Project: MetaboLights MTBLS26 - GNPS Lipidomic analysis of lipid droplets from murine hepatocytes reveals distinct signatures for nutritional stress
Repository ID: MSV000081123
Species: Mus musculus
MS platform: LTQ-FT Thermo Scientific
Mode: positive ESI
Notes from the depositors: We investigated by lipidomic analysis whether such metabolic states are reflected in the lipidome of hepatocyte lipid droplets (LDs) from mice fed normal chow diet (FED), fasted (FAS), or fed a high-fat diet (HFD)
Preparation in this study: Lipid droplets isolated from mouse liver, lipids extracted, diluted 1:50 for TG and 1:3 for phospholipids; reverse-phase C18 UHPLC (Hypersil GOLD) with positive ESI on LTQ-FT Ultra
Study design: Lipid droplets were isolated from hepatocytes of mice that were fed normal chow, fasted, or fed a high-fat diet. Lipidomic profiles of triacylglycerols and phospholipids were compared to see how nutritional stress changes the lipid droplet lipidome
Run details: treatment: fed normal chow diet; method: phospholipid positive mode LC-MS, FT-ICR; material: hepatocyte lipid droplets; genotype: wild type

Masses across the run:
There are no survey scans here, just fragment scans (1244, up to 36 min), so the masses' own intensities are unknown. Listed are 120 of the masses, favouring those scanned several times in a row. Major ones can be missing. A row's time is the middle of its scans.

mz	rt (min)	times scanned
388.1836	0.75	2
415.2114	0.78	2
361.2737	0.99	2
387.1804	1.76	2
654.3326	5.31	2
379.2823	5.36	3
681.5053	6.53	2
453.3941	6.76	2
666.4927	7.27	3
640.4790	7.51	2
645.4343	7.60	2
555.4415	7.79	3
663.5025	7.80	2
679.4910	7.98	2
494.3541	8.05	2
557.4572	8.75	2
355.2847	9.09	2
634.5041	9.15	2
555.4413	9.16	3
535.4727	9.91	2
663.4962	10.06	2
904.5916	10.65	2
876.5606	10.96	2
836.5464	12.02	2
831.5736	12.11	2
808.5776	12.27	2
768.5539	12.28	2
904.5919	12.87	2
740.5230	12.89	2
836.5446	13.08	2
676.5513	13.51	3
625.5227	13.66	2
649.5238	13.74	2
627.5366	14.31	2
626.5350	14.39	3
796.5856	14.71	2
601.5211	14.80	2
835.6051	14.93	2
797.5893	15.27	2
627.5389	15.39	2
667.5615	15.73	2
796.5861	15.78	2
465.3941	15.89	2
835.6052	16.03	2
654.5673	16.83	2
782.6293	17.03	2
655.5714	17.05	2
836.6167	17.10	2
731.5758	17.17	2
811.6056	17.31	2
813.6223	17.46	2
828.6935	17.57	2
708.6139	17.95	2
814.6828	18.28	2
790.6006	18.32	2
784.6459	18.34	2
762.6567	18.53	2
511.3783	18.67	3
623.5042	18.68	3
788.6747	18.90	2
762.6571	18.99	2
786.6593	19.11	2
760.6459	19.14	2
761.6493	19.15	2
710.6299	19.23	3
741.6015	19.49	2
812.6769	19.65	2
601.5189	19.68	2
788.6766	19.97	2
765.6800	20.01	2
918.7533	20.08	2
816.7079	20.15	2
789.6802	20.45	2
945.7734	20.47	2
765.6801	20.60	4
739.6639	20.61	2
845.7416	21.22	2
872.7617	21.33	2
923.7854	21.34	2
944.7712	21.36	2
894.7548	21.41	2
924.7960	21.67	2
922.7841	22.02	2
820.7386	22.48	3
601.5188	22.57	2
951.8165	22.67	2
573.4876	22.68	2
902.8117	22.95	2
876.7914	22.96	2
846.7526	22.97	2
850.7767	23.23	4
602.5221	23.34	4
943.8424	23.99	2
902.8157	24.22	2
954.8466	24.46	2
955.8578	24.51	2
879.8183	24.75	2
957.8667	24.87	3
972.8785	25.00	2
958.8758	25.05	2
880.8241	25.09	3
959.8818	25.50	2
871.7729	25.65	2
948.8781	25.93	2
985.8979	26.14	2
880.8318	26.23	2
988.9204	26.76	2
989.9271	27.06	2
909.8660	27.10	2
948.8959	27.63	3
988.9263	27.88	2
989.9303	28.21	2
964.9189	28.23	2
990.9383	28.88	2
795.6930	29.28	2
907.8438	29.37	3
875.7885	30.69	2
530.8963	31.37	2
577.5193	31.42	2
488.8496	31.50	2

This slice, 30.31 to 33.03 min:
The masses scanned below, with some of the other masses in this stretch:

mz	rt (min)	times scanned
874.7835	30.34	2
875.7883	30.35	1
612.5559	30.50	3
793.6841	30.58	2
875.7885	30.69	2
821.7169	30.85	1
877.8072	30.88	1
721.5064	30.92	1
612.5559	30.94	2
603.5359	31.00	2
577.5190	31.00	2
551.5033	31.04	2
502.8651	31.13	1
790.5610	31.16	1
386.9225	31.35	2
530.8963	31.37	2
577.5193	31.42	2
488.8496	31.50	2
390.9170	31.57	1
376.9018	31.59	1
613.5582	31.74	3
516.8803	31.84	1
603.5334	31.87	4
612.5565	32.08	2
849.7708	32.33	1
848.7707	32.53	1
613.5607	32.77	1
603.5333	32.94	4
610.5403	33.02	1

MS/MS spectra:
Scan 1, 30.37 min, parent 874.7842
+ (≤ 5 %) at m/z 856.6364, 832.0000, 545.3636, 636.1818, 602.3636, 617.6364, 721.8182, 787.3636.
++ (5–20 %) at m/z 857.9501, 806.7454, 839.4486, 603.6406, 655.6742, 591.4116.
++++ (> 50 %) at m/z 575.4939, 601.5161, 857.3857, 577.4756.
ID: Ion formula probably C55H104NO6+. Likely class: Glycerolipids.

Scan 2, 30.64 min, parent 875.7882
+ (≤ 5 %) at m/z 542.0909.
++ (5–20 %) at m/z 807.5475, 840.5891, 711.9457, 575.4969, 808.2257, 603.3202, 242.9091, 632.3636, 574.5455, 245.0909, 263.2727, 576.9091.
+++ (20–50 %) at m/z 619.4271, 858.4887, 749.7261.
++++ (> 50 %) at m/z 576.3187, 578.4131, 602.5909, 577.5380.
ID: Ion formula probably C55H104NO6+. What was isolated is the M+1 isotope of that ion.

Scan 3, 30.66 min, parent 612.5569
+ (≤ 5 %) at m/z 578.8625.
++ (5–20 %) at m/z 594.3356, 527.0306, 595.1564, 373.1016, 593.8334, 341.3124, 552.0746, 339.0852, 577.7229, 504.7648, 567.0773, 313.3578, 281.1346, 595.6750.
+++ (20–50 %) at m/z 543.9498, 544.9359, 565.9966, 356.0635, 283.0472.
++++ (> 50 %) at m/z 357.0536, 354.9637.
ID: Ion formula probably C37H74NO5+. Much of the strong signal is not assigned to this ion.

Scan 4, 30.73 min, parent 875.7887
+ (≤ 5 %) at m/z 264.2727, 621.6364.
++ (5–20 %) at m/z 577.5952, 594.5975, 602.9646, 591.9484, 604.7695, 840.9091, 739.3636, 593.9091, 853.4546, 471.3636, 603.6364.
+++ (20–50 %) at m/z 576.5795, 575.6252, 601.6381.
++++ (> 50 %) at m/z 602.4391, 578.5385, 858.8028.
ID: Ion formula probably C55H104NO6+. What was isolated is the M+1 isotope of that ion.

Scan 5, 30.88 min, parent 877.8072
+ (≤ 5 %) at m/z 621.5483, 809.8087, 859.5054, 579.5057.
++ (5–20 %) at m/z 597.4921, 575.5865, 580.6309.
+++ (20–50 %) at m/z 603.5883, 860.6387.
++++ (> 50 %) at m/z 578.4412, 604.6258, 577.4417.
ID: Ion formula probably C55H106NO6+. What was isolated is the M+1 isotope of that ion.

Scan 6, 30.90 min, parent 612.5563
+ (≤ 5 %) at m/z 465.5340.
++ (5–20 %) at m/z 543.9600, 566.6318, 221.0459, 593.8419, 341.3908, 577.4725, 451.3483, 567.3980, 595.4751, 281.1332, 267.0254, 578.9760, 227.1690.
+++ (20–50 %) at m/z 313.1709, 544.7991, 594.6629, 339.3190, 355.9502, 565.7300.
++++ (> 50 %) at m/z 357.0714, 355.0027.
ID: Ion formula probably C37H74NO5+. This scan alone may not settle the call. Much of the strong signal is not assigned to this ion.

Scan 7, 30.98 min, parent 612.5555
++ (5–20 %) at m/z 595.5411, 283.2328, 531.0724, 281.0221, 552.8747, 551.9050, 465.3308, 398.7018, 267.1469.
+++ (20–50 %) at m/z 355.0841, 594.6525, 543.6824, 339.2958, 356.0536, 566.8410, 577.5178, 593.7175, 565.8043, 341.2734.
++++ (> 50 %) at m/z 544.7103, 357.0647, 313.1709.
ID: Neutral losses: H2O + NH3 to 577.5178. Ion formula probably C37H74NO5+. Much of the strong signal is not assigned to this ion.

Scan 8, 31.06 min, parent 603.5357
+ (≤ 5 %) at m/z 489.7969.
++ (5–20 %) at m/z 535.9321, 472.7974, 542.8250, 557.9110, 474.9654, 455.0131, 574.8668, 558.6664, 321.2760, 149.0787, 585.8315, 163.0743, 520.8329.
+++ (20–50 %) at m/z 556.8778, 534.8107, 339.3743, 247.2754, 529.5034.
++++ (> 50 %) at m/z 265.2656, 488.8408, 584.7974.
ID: Reads as inorganic or metal-containing ion.

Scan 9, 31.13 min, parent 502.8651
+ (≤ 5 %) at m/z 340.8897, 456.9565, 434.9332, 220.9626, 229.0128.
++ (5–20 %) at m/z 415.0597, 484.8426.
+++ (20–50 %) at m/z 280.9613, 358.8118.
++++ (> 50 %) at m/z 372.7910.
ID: Reads as inorganic or metal-containing ion.

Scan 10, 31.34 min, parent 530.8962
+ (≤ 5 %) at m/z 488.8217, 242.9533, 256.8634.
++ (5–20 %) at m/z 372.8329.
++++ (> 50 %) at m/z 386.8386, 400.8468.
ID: Reads as inorganic or metal-containing ion.

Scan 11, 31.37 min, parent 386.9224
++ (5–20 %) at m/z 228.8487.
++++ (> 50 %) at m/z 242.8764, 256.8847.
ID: Reads as inorganic or metal-containing ion.

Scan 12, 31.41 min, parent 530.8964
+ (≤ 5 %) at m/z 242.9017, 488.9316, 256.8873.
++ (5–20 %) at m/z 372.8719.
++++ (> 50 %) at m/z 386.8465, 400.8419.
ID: Reads as inorganic or metal-containing ion. This scan alone may not settle the call.

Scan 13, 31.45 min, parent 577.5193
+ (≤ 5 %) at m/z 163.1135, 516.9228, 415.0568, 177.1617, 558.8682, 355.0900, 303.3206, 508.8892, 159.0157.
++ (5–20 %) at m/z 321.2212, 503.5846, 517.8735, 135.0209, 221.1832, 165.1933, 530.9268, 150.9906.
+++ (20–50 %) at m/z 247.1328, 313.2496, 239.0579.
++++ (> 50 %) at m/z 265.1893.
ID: Ion formula probably C37H69O4+. Much of the strong signal is not assigned to this ion.

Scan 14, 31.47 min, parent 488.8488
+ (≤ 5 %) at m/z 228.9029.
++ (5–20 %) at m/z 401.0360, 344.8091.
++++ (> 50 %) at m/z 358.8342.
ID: Reads as inorganic or metal-containing ion.

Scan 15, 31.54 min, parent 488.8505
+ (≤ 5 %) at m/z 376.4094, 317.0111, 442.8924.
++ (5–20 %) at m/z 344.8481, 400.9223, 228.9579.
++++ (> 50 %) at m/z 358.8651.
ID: Reads as inorganic or metal-containing ion.

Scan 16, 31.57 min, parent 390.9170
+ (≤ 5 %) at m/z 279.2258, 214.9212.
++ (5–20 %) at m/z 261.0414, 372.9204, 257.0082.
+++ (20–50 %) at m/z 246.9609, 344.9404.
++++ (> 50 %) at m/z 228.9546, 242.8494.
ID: Reads as inorganic or metal-containing ion.

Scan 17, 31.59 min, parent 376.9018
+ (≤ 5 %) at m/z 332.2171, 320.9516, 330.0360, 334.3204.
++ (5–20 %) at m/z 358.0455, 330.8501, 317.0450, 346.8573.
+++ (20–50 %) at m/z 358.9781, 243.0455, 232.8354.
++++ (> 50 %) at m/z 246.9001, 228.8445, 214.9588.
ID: Reads as inorganic or metal-containing ion.

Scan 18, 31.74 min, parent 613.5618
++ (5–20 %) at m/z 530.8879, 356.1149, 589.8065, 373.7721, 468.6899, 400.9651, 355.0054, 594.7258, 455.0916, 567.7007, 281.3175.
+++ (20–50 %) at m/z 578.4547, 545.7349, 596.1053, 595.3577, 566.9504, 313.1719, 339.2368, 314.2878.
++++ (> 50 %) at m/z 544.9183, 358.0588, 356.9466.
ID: Ion formula probably C37H74NO5+. What was isolated is the M+1 isotope of that ion.

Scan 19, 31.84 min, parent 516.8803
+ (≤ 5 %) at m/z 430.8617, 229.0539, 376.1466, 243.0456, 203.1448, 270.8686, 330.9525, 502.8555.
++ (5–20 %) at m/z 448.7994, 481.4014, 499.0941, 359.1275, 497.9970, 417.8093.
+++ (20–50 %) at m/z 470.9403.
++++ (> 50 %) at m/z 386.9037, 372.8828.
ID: Reads as inorganic or metal-containing ion.

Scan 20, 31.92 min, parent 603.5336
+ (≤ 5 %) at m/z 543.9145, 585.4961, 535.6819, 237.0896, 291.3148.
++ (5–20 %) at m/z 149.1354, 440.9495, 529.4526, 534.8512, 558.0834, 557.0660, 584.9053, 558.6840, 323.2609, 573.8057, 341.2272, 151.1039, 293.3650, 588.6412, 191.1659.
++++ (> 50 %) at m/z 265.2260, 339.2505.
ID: Ion formula probably C39H71O4+. Much of the strong signal is not assigned to this ion.

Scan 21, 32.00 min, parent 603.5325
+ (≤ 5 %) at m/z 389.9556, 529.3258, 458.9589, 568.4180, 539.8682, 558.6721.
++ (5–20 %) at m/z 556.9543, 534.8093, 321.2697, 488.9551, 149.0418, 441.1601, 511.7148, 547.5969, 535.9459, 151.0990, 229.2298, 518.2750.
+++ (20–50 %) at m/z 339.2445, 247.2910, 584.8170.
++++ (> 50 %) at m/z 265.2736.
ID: Ion formula probably C39H71O4+. This scan alone may not settle the call. Much of the strong signal is not assigned to this ion.

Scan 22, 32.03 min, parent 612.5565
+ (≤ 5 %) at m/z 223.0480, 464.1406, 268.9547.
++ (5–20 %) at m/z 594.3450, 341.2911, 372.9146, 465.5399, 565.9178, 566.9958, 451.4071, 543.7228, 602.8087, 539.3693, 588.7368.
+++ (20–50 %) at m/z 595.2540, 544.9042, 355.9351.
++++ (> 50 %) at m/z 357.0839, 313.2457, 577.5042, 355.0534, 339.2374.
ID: Ion formula probably C37H74NO5+. This scan alone may not settle the call. Much of the strong signal is not assigned to this ion.

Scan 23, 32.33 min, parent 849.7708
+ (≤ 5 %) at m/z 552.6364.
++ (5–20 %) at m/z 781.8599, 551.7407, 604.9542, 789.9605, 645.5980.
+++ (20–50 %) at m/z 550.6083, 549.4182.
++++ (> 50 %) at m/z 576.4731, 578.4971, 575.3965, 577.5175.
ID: Ion formula probably C53H102NO6+. What was isolated is the M+1 isotope of that ion.

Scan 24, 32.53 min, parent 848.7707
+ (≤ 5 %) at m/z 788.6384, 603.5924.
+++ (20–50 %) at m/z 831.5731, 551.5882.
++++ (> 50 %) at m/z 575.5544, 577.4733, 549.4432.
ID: Ion formula probably C53H102NO6+. This scan alone may not settle the call.

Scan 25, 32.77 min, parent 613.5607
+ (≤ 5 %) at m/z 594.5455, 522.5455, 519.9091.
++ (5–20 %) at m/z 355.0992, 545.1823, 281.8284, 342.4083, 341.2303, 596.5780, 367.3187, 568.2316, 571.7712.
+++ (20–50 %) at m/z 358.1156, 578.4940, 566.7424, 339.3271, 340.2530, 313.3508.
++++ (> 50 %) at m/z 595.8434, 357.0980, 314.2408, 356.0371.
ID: Ion formula probably C37H74NO5+. What was isolated is the M+1 isotope of that ion.

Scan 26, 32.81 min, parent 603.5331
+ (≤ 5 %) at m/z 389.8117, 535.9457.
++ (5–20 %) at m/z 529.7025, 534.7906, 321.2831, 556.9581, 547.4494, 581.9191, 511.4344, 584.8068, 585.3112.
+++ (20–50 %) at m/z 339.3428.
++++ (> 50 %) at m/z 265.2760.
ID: Ion formula probably C39H71O4+. Much of the strong signal is not assigned to this ion.

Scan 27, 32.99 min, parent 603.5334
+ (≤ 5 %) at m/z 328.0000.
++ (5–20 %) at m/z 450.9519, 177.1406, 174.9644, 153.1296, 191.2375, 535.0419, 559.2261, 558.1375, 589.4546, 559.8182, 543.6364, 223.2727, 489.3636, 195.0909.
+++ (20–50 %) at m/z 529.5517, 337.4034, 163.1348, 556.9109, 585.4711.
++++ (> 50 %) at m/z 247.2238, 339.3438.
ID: Ion formula probably C39H71O4+. Much of the strong signal is not assigned to this ion.

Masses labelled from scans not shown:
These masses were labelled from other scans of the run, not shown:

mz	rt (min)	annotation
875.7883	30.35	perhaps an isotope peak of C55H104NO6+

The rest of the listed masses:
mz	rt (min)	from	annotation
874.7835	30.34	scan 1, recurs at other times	tentatively C55H104NO6+ (perhaps background, or a peak's tail)
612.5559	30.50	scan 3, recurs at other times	tentatively C37H74NO5+ (the spectrum may be mixed) (perhaps background, or a peak's tail)
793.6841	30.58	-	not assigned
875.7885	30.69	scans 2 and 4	perhaps an isotope peak of C55H104NO6+
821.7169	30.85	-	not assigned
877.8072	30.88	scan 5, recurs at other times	perhaps an isotope peak of C55H106NO6+ (perhaps background, or a peak's tail)
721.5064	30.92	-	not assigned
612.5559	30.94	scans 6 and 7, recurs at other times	tentatively C37H74NO5+ (the spectrum may be mixed) (perhaps background, or a peak's tail)
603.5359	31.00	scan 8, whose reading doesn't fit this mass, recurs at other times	not assigned (perhaps background, or a peak's tail)
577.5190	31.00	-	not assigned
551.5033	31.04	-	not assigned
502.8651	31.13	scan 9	probably an inorganic or metal-containing ion
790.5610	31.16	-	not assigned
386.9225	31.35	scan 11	probably an inorganic or metal-containing ion
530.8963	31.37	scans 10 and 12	probably an inorganic or metal-containing ion
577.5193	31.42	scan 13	tentatively C37H69O4+ (the spectrum may be mixed)
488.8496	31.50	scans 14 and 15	probably an inorganic or metal-containing ion
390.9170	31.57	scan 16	probably an inorganic or metal-containing ion
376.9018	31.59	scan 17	probably an inorganic or metal-containing ion
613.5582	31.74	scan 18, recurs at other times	perhaps an isotope peak of C37H74NO5+ (perhaps background, or a peak's tail)
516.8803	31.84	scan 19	probably an inorganic or metal-containing ion
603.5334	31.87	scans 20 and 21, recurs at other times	tentatively C39H71O4+ (the spectrum may be mixed) (perhaps background, or a peak's tail)
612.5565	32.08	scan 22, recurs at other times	tentatively C37H74NO5+ (the spectrum may be mixed) (perhaps background, or a peak's tail)
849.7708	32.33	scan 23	perhaps an isotope peak of C53H102NO6+
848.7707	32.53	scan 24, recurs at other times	tentatively C53H102NO6+ (perhaps background, or a peak's tail)
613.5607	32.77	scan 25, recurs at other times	perhaps an isotope peak of C37H74NO5+ (perhaps background, or a peak's tail)
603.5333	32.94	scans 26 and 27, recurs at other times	tentatively C39H71O4+ (the spectrum may be mixed) (perhaps background, or a peak's tail)
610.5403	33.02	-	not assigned